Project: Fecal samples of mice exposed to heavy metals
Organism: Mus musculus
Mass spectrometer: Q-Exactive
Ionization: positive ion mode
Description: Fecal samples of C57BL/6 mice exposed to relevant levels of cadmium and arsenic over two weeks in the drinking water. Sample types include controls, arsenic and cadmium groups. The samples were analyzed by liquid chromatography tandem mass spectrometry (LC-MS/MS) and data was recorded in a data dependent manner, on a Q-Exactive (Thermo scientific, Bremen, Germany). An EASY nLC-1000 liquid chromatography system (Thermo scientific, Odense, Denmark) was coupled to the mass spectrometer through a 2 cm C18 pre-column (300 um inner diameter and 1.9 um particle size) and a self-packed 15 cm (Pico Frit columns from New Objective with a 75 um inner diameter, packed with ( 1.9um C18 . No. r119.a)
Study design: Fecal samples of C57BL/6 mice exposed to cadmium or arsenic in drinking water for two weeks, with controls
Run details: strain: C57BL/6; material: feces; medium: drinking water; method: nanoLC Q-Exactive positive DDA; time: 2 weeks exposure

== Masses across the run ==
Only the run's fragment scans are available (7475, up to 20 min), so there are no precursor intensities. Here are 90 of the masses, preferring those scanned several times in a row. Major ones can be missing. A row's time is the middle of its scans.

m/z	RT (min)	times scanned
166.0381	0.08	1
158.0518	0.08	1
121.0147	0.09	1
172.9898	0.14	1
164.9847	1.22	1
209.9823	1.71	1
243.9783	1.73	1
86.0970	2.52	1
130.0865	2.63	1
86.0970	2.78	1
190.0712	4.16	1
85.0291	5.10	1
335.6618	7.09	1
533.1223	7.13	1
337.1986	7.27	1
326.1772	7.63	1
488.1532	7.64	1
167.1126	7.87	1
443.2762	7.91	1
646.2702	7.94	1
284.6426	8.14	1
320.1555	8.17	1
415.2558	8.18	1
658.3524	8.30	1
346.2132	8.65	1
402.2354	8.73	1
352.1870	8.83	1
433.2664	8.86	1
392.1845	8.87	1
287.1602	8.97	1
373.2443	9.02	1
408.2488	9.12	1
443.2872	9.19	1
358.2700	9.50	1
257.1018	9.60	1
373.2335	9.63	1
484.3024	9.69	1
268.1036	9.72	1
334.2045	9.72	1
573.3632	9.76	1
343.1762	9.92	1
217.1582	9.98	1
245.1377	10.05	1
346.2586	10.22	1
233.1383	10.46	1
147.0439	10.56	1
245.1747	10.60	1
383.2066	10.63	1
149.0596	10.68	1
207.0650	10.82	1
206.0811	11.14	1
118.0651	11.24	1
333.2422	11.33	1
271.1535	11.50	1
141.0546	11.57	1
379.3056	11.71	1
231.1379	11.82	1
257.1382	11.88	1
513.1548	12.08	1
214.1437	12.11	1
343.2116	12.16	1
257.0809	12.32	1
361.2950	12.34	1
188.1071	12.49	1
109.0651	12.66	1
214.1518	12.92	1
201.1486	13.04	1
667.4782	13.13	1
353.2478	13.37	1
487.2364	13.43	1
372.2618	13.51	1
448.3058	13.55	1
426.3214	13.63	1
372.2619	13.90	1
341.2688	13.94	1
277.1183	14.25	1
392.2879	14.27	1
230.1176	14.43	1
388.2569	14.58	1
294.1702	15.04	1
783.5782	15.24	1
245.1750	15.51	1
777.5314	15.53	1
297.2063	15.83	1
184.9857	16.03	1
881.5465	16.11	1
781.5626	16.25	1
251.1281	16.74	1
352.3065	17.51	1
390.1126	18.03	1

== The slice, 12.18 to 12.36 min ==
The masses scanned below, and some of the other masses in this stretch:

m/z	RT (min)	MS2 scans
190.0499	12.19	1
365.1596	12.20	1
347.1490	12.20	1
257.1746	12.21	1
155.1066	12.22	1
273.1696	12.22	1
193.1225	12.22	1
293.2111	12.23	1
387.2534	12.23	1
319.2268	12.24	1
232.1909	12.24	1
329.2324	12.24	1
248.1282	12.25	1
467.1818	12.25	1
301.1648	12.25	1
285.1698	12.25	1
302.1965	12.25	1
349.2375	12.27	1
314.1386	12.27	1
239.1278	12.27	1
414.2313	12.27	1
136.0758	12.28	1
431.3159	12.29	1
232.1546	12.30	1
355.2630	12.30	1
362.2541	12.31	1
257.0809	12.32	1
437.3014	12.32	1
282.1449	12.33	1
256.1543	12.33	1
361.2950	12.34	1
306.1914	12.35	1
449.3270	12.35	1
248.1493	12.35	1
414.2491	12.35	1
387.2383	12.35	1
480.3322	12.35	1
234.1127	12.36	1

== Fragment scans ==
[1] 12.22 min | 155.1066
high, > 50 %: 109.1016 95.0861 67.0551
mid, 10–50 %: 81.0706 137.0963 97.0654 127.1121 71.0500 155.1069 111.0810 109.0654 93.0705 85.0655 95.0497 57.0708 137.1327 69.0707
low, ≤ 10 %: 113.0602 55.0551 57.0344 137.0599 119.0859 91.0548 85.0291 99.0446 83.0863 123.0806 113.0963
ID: Ion formula C9H15O2+; adduct and structure open.
Peaks:
155.1069: precursor
137.0963: C9H13O+ (H2O lost)
127.1121: C8H15O+ (CO lost)
123.0806: C8H11O+ (CH4O lost)
119.0859: C9H11+ (2 H2O lost)
113.0963: C7H13O+ (C2H2O lost)
113.0602: C6H9O2+ (C3H6 lost)
111.0810: C7H11O+ (C2H4O lost)
109.1016: C8H13+ (CH2O2 lost)
109.0654: C7H9O+ (C2H6O lost)
99.0446: C5H7O2+ (C4H8 lost)
97.0654: C6H9O+ (C3H6O lost)
95.0861: C7H11+ (C2H4O2 lost)
95.0497: C6H7O+ (C3H8O lost)
93.0705: C7H9+ (C2H6O2 lost)
91.0548: C7H7+
85.0655: C5H9O+ (C4H6O lost)
85.0291: C4H5O2+ (C5H10 lost)
83.0863: C6H11+ (C3H4O2 lost)
81.0706: C6H9+ (C3H6O2 lost)
71.0500: C4H7O+ (C5H8O lost)
69.0707: C5H9+ (C4H6O2 lost)
67.0551: C5H7+ (C4H8O2 lost)
57.0708: C4H9+ (C5H6O2 lost)
57.0344: C3H5O+ (C6H10O lost)
55.0551: C4H7+

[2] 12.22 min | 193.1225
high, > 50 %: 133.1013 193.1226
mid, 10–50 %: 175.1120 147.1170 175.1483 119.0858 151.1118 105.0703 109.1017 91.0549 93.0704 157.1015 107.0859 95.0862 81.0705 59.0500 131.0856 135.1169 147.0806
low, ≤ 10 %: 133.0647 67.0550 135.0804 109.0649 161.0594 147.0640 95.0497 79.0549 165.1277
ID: Ion formula C12H17O2+; adduct and structure open. May be an in-source fragment.
Peaks:
193.1226: precursor
175.1120: C12H15O+ (H2O lost)
165.1277: C11H17O+ (CO lost)
157.1015: C12H13+ (2 H2O lost)
151.1118: C10H15O+ (C2H2O lost)
147.1170: C11H15+ (CH2O2 lost)
147.0806: C10H11O+ (C2H6O lost)
135.1169: C10H15+ (C2H2O2 lost)
135.0804: C9H11O+ (C3H6O lost)
133.1013: C10H13+ (C2H4O2 lost)
133.0647: C9H9O+ (C3H8O lost)
131.0856: C10H11+ (C2H6O2 lost)
119.0858: C9H11+ (C3H6O2 lost)
109.1017: C8H13+ (C4H4O2 lost)
109.0649: C7H9O+ (C5H8O lost)
107.0859: C8H11+ (C4H6O2 lost)
105.0703: C8H9+ (C4H8O2 lost)
95.0862: C7H11+ (C5H6O2 lost)
95.0497: C6H7O+ (C6H10O lost)
93.0704: C7H9+
91.0549: C7H7+
81.0705: C6H9+
79.0549: C6H7+
67.0550: C5H7+
59.0500: C3H7O+

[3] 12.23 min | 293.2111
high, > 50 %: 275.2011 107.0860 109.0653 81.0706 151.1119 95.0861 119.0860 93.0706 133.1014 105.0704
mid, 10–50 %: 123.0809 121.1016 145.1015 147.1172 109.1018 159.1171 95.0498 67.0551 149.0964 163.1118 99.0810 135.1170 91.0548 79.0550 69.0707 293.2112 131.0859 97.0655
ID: Ion formula C18H29O3+; adduct and structure open. Class: Fatty Acyls.
Peaks:
293.2112: precursor
275.2011: C18H27O2+ (H2O lost)
163.1118: C11H15O+
159.1171: C12H15+
151.1119: C10H15O+
149.0964: C10H13O+
147.1172: C11H15+
145.1015: C11H13+
135.1170: C10H15+
133.1014: C10H13+
131.0859: C10H11+
123.0809: C8H11O+
121.1016: C9H13+
119.0860: C9H11+
109.1018: C8H13+
109.0653: C7H9O+
107.0860: C8H11+
105.0704: C8H9+
99.0810: C6H11O+
97.0655: C6H9O+
95.0861: C7H11+
95.0498: C6H7O+
93.0706: C7H9+
91.0548: C7H7+
81.0706: C6H9+
79.0550: C6H7+
69.0707: C5H9+
67.0551: C5H7+

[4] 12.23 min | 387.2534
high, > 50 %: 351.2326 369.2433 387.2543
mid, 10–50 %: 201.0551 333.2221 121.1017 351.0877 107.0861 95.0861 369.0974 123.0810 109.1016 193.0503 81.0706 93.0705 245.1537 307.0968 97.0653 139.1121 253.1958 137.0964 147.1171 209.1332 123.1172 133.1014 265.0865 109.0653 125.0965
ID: Ion formula C24H35O4+; adduct and structure open. Class: Steroids and steroid derivatives.
Peaks:
387.2543: precursor
369.2433: C24H33O3+ (H2O lost)
351.2326: C24H31O2+ (2 H2O lost)
333.2221: C24H29O+ (3 H2O lost)
253.1958: C19H25+
245.1537: C16H21O2+
209.1332: C16H17+
201.0551: C12H9O3+
193.0503: C10H9O4+
147.1171: C11H15+
139.1121: C9H15O+
137.0964: C9H13O+
133.1014: C10H13+
125.0965: C8H13O+
123.1172: C9H15+
123.0810: C8H11O+
121.1017: C9H13+
109.1016: C8H13+
109.0653: C7H9O+
107.0861: C8H11+
97.0653: C6H9O+
95.0861: C7H11+
93.0705: C7H9+
81.0706: C6H9+

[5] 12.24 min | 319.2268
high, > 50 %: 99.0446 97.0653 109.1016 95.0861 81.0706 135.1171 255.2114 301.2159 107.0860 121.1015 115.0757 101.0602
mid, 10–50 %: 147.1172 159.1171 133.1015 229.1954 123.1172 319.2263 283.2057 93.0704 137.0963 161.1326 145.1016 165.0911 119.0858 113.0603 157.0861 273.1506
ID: Ion formula C20H31O3+; adduct and structure open.
Peaks:
319.2263: precursor
301.2159: C20H29O2+ (H2O lost)
283.2057: C20H27O+ (2 H2O lost)
255.2114: C19H27+ (CH2O2 + H2O lost)
229.1954: C17H25+ (C3H6O3 lost)
165.0911: C10H13O2+
161.1326: C12H17+
159.1171: C12H15+
157.0861: C8H13O3+
147.1172: C11H15+
145.1016: C11H13+
137.0963: C9H13O+
135.1171: C10H15+
133.1015: C10H13+
123.1172: C9H15+
121.1015: C9H13+
119.0858: C9H11+
115.0757: C6H11O2+
113.0603: C6H9O2+
109.1016: C8H13+
107.0860: C8H11+
101.0602: C5H9O2+
99.0446: C5H7O2+
97.0653: C6H9O+
95.0861: C7H11+
93.0704: C7H9+
81.0706: C6H9+

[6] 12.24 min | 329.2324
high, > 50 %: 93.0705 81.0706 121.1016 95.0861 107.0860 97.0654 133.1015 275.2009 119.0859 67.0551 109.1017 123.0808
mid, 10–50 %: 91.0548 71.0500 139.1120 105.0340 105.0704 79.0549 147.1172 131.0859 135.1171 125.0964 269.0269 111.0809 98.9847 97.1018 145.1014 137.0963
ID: Ion formula C18H33O5+; adduct and structure open.
Peaks:
275.2009: C18H27O2+ (3 H2O lost)
147.1172: C11H15+
145.1014: C11H13+
139.1120: C9H15O+
137.0963: C9H13O+
135.1171: C10H15+
133.1015: C10H13+
131.0859: C10H11+
125.0964: C8H13O+
123.0808: C8H11O+
121.1016: C9H13+
119.0859: C9H11+
111.0809: C7H11O+
109.1017: C8H13+
107.0860: C8H11+
105.0704: C8H9+
105.0340: C7H5O+
97.1018: C7H13+
97.0654: C6H9O+
95.0861: C7H11+
93.0705: C7H9+
91.0548: C7H7+
81.0706: C6H9+
79.0549: C6H7+
71.0500: C4H7O+
67.0551: C5H7+

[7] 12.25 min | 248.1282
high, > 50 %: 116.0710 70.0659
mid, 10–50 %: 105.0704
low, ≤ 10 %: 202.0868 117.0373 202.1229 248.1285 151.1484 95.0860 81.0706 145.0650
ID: Level 2: C14H17NO3 | [M+H]+ | O=C(CCc1ccccc1)N1CCCC1C(=O)O.
Peaks:
248.1285: precursor
202.1229: C13H16NO+ (CH2O2 lost)
116.0710: C5H10NO2+
105.0704: C8H9+
70.0659: C4H8N+ pyrrolinium (proline/pyrrolidine immonium)

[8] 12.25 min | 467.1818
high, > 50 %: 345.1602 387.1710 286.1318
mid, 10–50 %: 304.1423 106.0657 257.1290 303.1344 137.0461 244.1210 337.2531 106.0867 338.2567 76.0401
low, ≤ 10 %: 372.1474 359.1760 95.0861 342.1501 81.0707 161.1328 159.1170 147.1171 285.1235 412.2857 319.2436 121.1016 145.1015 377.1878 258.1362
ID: Tentative formulas, best first: C25H27N2O7+, score 0.36. By mass alone: 161.1328 C12H17+, 159.1170 C12H15+, 147.1171 C11H15+, 145.1015 C11H13+, 121.1016 C9H13+, 106.0867 C4H12NO2+, 106.0657 C7H8N+, 95.0861 C7H11+, 81.0707 C6H9+, 76.0401 C2H6NO2+.

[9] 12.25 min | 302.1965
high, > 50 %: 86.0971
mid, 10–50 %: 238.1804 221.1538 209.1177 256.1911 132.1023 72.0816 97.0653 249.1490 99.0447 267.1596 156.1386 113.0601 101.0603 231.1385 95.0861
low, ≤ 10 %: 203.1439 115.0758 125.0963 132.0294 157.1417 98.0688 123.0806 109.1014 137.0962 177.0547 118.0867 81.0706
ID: C15H28NO5+; most likely C15H27NO5 as [M+H]+. No structure assigned. Class: Carboxylic acids and derivatives.
Peaks:
267.1596: C15H23O4+ (H2O + NH3 lost)
256.1911: C14H26NO3+ (CH2O2 lost)
249.1490: C15H21O3+ (2 H2O + NH3 lost)
238.1804: C14H24NO2+ (CH2O2 + H2O lost)
231.1385: C15H19O2+
221.1538: C14H21O2+
209.1177: C12H17O3+
203.1439: C14H19O+
156.1386: C9H18NO+
137.0962: C9H13O+
132.1023: C6H14NO2+
132.0294: C4H6NO4+
125.0963: C8H13O+
123.0806: C8H11O+
118.0867: C5H12NO2+
115.0758: C6H11O2+
113.0601: C6H9O2+
109.1014: C8H13+
101.0603: C5H9O2+
99.0447: C5H7O2+
97.0653: C6H9O+
95.0861: C7H11+
86.0971: C5H12N+
81.0706: C6H9+
72.0816: C4H10N+

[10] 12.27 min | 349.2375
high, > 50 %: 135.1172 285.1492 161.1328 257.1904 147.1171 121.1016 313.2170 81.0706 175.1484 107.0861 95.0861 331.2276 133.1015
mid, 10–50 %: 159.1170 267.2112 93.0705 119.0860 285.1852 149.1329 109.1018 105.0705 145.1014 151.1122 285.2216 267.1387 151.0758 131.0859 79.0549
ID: Ion formula C21H33O4+; adduct and structure open.
Peaks:
331.2276: C21H31O3+ (H2O lost)
313.2170: C21H29O2+ (2 H2O lost)
285.2216: C20H29O+ (CH2O2 + H2O lost)
285.1852: C19H25O2+
267.2112: C20H27+
257.1904: C18H25O+ (C3H8O3 lost)
175.1484: C13H19+
161.1328: C12H17+
159.1170: C12H15+
151.1122: C10H15O+
151.0758: C9H11O2+
149.1329: C11H17+
147.1171: C11H15+
145.1014: C11H13+
135.1172: C10H15+
133.1015: C10H13+
131.0859: C10H11+
121.1016: C9H13+
119.0860: C9H11+
109.1018: C8H13+
107.0861: C8H11+
105.0705: C8H9+
95.0861: C7H11+
93.0705: C7H9+
81.0706: C6H9+
79.0549: C6H7+

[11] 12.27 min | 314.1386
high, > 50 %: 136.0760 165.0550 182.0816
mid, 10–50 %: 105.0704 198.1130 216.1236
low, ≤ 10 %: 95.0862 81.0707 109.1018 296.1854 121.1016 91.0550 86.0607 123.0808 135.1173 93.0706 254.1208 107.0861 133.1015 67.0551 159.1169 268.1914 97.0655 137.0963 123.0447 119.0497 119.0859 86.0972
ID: C18H20NO4+; most likely C18H19NO4 as [M+H]+. No structure assigned. Class: Carboxylic acids and derivatives.
Peaks:
198.1130: C10H16NO3+
182.0816: C9H12NO3+
165.0550: C9H9O3+
159.1169: C12H15+
137.0963: C9H13O+
136.0760: C8H10NO+
135.1173: C10H15+
133.1015: C10H13+
123.0808: C8H11O+
123.0447: C7H7O2+
121.1016: C9H13+
119.0859: C9H11+
119.0497: C8H7O+
109.1018: C8H13+
107.0861: C8H11+
105.0704: C8H9+
97.0655: C6H9O+
95.0862: C7H11+
93.0706: C7H9+
91.0550: C7H7+
86.0972: C5H12N+
86.0607: C4H8NO+
81.0707: C6H9+
67.0551: C5H7+

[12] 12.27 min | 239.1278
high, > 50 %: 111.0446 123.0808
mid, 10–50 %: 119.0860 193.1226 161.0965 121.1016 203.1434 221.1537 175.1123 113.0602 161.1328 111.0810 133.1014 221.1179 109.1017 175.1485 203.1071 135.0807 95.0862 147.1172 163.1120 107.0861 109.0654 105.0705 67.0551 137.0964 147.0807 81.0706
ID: Ion formula C13H19O4+; adduct and structure open.
Peaks:
221.1179: C13H17O3+ (H2O lost)
203.1071: C13H15O2+ (2 H2O lost)
193.1226: C12H17O2+ (CH2O2 lost)
175.1123: C12H15O+ (CH2O2 + H2O lost)
163.1120: C11H15O+ (C2H4O3 lost)
161.1328: C12H17+ (CH2O4 lost)
161.0965: C11H13O+ (C2H6O3 lost)
147.1172: C11H15+ (C2H4O4 lost)
147.0807: C10H11O+ (C3H8O3 lost)
137.0964: C9H13O+
135.0807: C9H11O+
133.1014: C10H13+
123.0808: C8H11O+
121.1016: C9H13+
119.0860: C9H11+
113.0602: C6H9O2+
111.0810: C7H11O+
111.0446: C6H7O2+
109.1017: C8H13+
109.0654: C7H9O+
107.0861: C8H11+
105.0705: C8H9+
95.0862: C7H11+
81.0706: C6H9+
67.0551: C5H7+

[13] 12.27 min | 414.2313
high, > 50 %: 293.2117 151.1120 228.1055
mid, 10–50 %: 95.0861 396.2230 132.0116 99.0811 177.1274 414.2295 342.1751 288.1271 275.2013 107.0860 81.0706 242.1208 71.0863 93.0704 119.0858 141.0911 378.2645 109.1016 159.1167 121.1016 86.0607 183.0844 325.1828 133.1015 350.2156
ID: Ion formula probably C21H36NO5S+.
Peaks:
414.2295: precursor
396.2230: C21H34NO4S+ (H2O lost)
350.2156: C20H32NO2S+ (CH2O2 + H2O lost)
342.1751: C17H28NO4S+ (C4H8O lost)
325.1828: C18H29O3S+ (C3H7NO2 lost)
293.2117: C18H29O3+
288.1271: C13H22NO4S+
275.2013: C18H27O2+
242.1208: C12H20NO2S+
228.1055: C11H18NO2S+
183.0844: C10H15OS+
177.1274: C12H17O+
159.1167: C12H15+
151.1120: C10H15O+
141.0911: C8H13O2+
133.1015: C10H13+
132.0116: C4H6NO2S+
121.1016: C9H13+
119.0858: C9H11+
109.1016: C8H13+
107.0860: C8H11+
99.0811: C6H11O+
95.0861: C7H11+
93.0704: C7H9+
86.0607: C4H8NO+
81.0706: C6H9+
71.0863: C5H11+

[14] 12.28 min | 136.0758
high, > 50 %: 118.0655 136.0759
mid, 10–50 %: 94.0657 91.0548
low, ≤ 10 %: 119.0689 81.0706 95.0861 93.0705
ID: Ion formula C8H10NO+; adduct and structure open.
Peaks:
136.0759: precursor
118.0655: C8H8N+ (H2O lost)
94.0657: C6H8N+ (C2H2O lost)
91.0548: C7H7+ (CH3NO lost)

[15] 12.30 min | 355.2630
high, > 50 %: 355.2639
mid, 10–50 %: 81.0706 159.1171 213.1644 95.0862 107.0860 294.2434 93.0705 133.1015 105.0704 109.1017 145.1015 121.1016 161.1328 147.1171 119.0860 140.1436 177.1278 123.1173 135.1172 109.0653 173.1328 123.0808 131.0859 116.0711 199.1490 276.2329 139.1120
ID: Ion formula C24H35O2+; adduct and structure open.
Peaks:
355.2639: precursor
213.1644: C16H21+
199.1490: C15H19+
177.1278: C12H17O+
173.1328: C13H17+
161.1328: C12H17+
159.1171: C12H15+
147.1171: C11H15+
145.1015: C11H13+
139.1120: C9H15O+
135.1172: C10H15+
133.1015: C10H13+
131.0859: C10H11+
123.1173: C9H15+
123.0808: C8H11O+
121.1016: C9H13+
119.0860: C9H11+
109.1017: C8H13+
109.0653: C7H9O+
107.0860: C8H11+
105.0704: C8H9+
95.0862: C7H11+
93.0705: C7H9+
81.0706: C6H9+

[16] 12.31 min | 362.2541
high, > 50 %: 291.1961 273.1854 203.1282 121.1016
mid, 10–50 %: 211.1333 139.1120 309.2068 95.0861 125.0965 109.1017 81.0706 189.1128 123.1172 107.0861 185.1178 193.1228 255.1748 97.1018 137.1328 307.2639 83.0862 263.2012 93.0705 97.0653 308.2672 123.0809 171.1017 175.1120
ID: C18H36NO6+; most likely C18H32O6 as [M+NH4]+. No structure assigned.
Candidates for C18H32O6 [M+NH4]+, with the chance of each:
delta14-10-PhytoF, CCC(O)C=CC1OC(C(O)CCCCCCCC(=O)O)CC1O (0.12)
delta14-9-PhytoF, CCC(O)C=CC(O)C1CC(O)C(CCCCCCCC(=O)O)O1 (0.07)
FA 18:2+4O, CCC(O)C1CC(O)C(C=CC(O)CCCCCCCC(=O)O)O1 (0.04)
9-hydroxy-10-oxooctadecanedioic acid, O=C(O)CCCCCCCC(=O)C(O)CCCCCCCC(=O)O (0.03)
none of these (0.74)
Peaks:
309.2068: C18H29O4+ (2 H2O + NH3 lost)
291.1961: C18H27O3+
273.1854: C18H25O2+
263.2012: C17H27O2+
203.1282: C10H19O4+
193.1228: C12H17O2+
189.1128: C9H17O4+
185.1178: C10H17O3+
175.1120: C12H15O+
171.1017: C9H15O3+
139.1120: C9H15O+
137.1328: C10H17+
125.0965: C8H13O+
123.1172: C9H15+
123.0809: C8H11O+
121.1016: C9H13+
109.1017: C8H13+
107.0861: C8H11+
97.1018: C7H13+
97.0653: C6H9O+
95.0861: C7H11+
93.0705: C7H9+
83.0862: C6H11+
81.0706: C6H9+

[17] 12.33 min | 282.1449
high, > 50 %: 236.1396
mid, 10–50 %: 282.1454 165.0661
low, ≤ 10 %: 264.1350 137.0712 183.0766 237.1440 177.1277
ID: C13H20N3O4+; most likely C13H19N3O4 as [M+H]+. No structure assigned. Class: Carboxylic acids and derivatives.
Candidates for C13H19N3O4 [M+H]+, with the chance of each:
Cc1nc(=O)[nH]c(C)c1CC(=O)NC(C(=O)O)C(C)C (0.47)
Cc1nn(C)c(=O)c(C(=O)NC(C(=O)O)C(C)C)c1C (0.05)
none of these (0.48)
Peaks:
282.1454: precursor
264.1350: C13H18N3O3+ (H2O lost)
236.1396: C12H18N3O2+ (CH2O2 lost)
165.0661: C8H9N2O2+

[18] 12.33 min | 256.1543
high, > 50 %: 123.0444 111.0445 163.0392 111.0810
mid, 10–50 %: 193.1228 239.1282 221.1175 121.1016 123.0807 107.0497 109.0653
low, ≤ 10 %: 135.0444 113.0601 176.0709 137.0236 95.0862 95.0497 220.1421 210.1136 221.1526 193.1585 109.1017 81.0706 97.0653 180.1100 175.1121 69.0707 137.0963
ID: Ion formula C13H22NO4+; adduct and structure open.
Peaks:
239.1282: C13H19O4+ (NH3 lost)
221.1175: C13H17O3+ (H2O + NH3 lost)
210.1136: C11H16NO3+ (C2H6O lost)
193.1228: C12H17O2+ (CH5NO2 lost)
176.0709: C10H10NO2+
137.0236: C7H5O3+
135.0444: C8H7O2+
123.0807: C8H11O+
123.0444: C7H7O2+
121.1016: C9H13+
113.0601: C6H9O2+
111.0810: C7H11O+
111.0445: C6H7O2+
109.1017: C8H13+
109.0653: C7H9O+
107.0497: C7H7O+
97.0653: C6H9O+
95.0862: C7H11+
95.0497: C6H7O+
81.0706: C6H9+

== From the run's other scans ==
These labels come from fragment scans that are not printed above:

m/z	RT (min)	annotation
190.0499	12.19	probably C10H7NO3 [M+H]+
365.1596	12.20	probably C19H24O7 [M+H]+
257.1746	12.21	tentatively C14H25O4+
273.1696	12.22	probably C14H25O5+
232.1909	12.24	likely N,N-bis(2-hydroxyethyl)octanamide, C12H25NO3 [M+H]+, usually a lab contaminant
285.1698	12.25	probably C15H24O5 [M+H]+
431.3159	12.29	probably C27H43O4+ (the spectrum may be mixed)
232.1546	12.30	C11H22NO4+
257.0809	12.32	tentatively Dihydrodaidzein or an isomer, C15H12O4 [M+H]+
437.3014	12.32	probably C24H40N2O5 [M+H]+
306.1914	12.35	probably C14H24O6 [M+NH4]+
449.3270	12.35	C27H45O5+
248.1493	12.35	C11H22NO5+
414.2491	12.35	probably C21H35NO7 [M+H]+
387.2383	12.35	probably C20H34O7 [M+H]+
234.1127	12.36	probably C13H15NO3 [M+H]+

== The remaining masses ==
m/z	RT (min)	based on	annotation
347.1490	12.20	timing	probably [M+H-H2O]+ of the molecule that gives 365.1596 (C19H24O7)
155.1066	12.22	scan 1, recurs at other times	C9H15O2+ (perhaps background, or a peak's tail)
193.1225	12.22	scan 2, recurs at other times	C12H17O2+ (perhaps background, or a peak's tail)
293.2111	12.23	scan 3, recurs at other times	C18H29O3+ (perhaps background, or a peak's tail)
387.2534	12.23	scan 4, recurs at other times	C24H35O4+ (perhaps background, or a peak's tail)
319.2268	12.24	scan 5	C20H31O3+
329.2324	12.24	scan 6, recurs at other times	C18H33O5+ (perhaps background, or a peak's tail)
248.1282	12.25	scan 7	putatively O=C(O)C1CCCN1C(=O)CCc1ccccc1, C14H17NO3 [M+H]+
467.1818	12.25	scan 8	unknown
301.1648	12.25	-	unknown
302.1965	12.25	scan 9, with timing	probably [M+NH4]+ of the molecule that gives 285.1698 (C15H24O5)
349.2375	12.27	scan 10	C21H33O4+
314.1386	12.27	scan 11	probably C18H19NO4 [M+H]+
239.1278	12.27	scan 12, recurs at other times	C13H19O4+ (perhaps background, or a peak's tail)
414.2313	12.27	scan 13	tentatively C21H36NO5S+
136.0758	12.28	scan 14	C8H10NO+
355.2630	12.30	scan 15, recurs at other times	C24H35O2+ (perhaps background, or a peak's tail)
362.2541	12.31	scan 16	probably C18H32O6 [M+NH4]+
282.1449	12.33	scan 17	probably C13H19N3O4 [M+H]+
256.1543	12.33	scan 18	C13H22NO4+
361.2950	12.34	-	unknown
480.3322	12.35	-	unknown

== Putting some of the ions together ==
- At 12.20 min, 2 masses probably come from one molecule, C19H24O7: 365.1596 [M+H]+ and 347.1490 [M+H-H2O]+.
- At 12.25 min, 2 masses probably come from one molecule, C15H24O5: 285.1698 [M+H]+ and 302.1965 [M+NH4]+.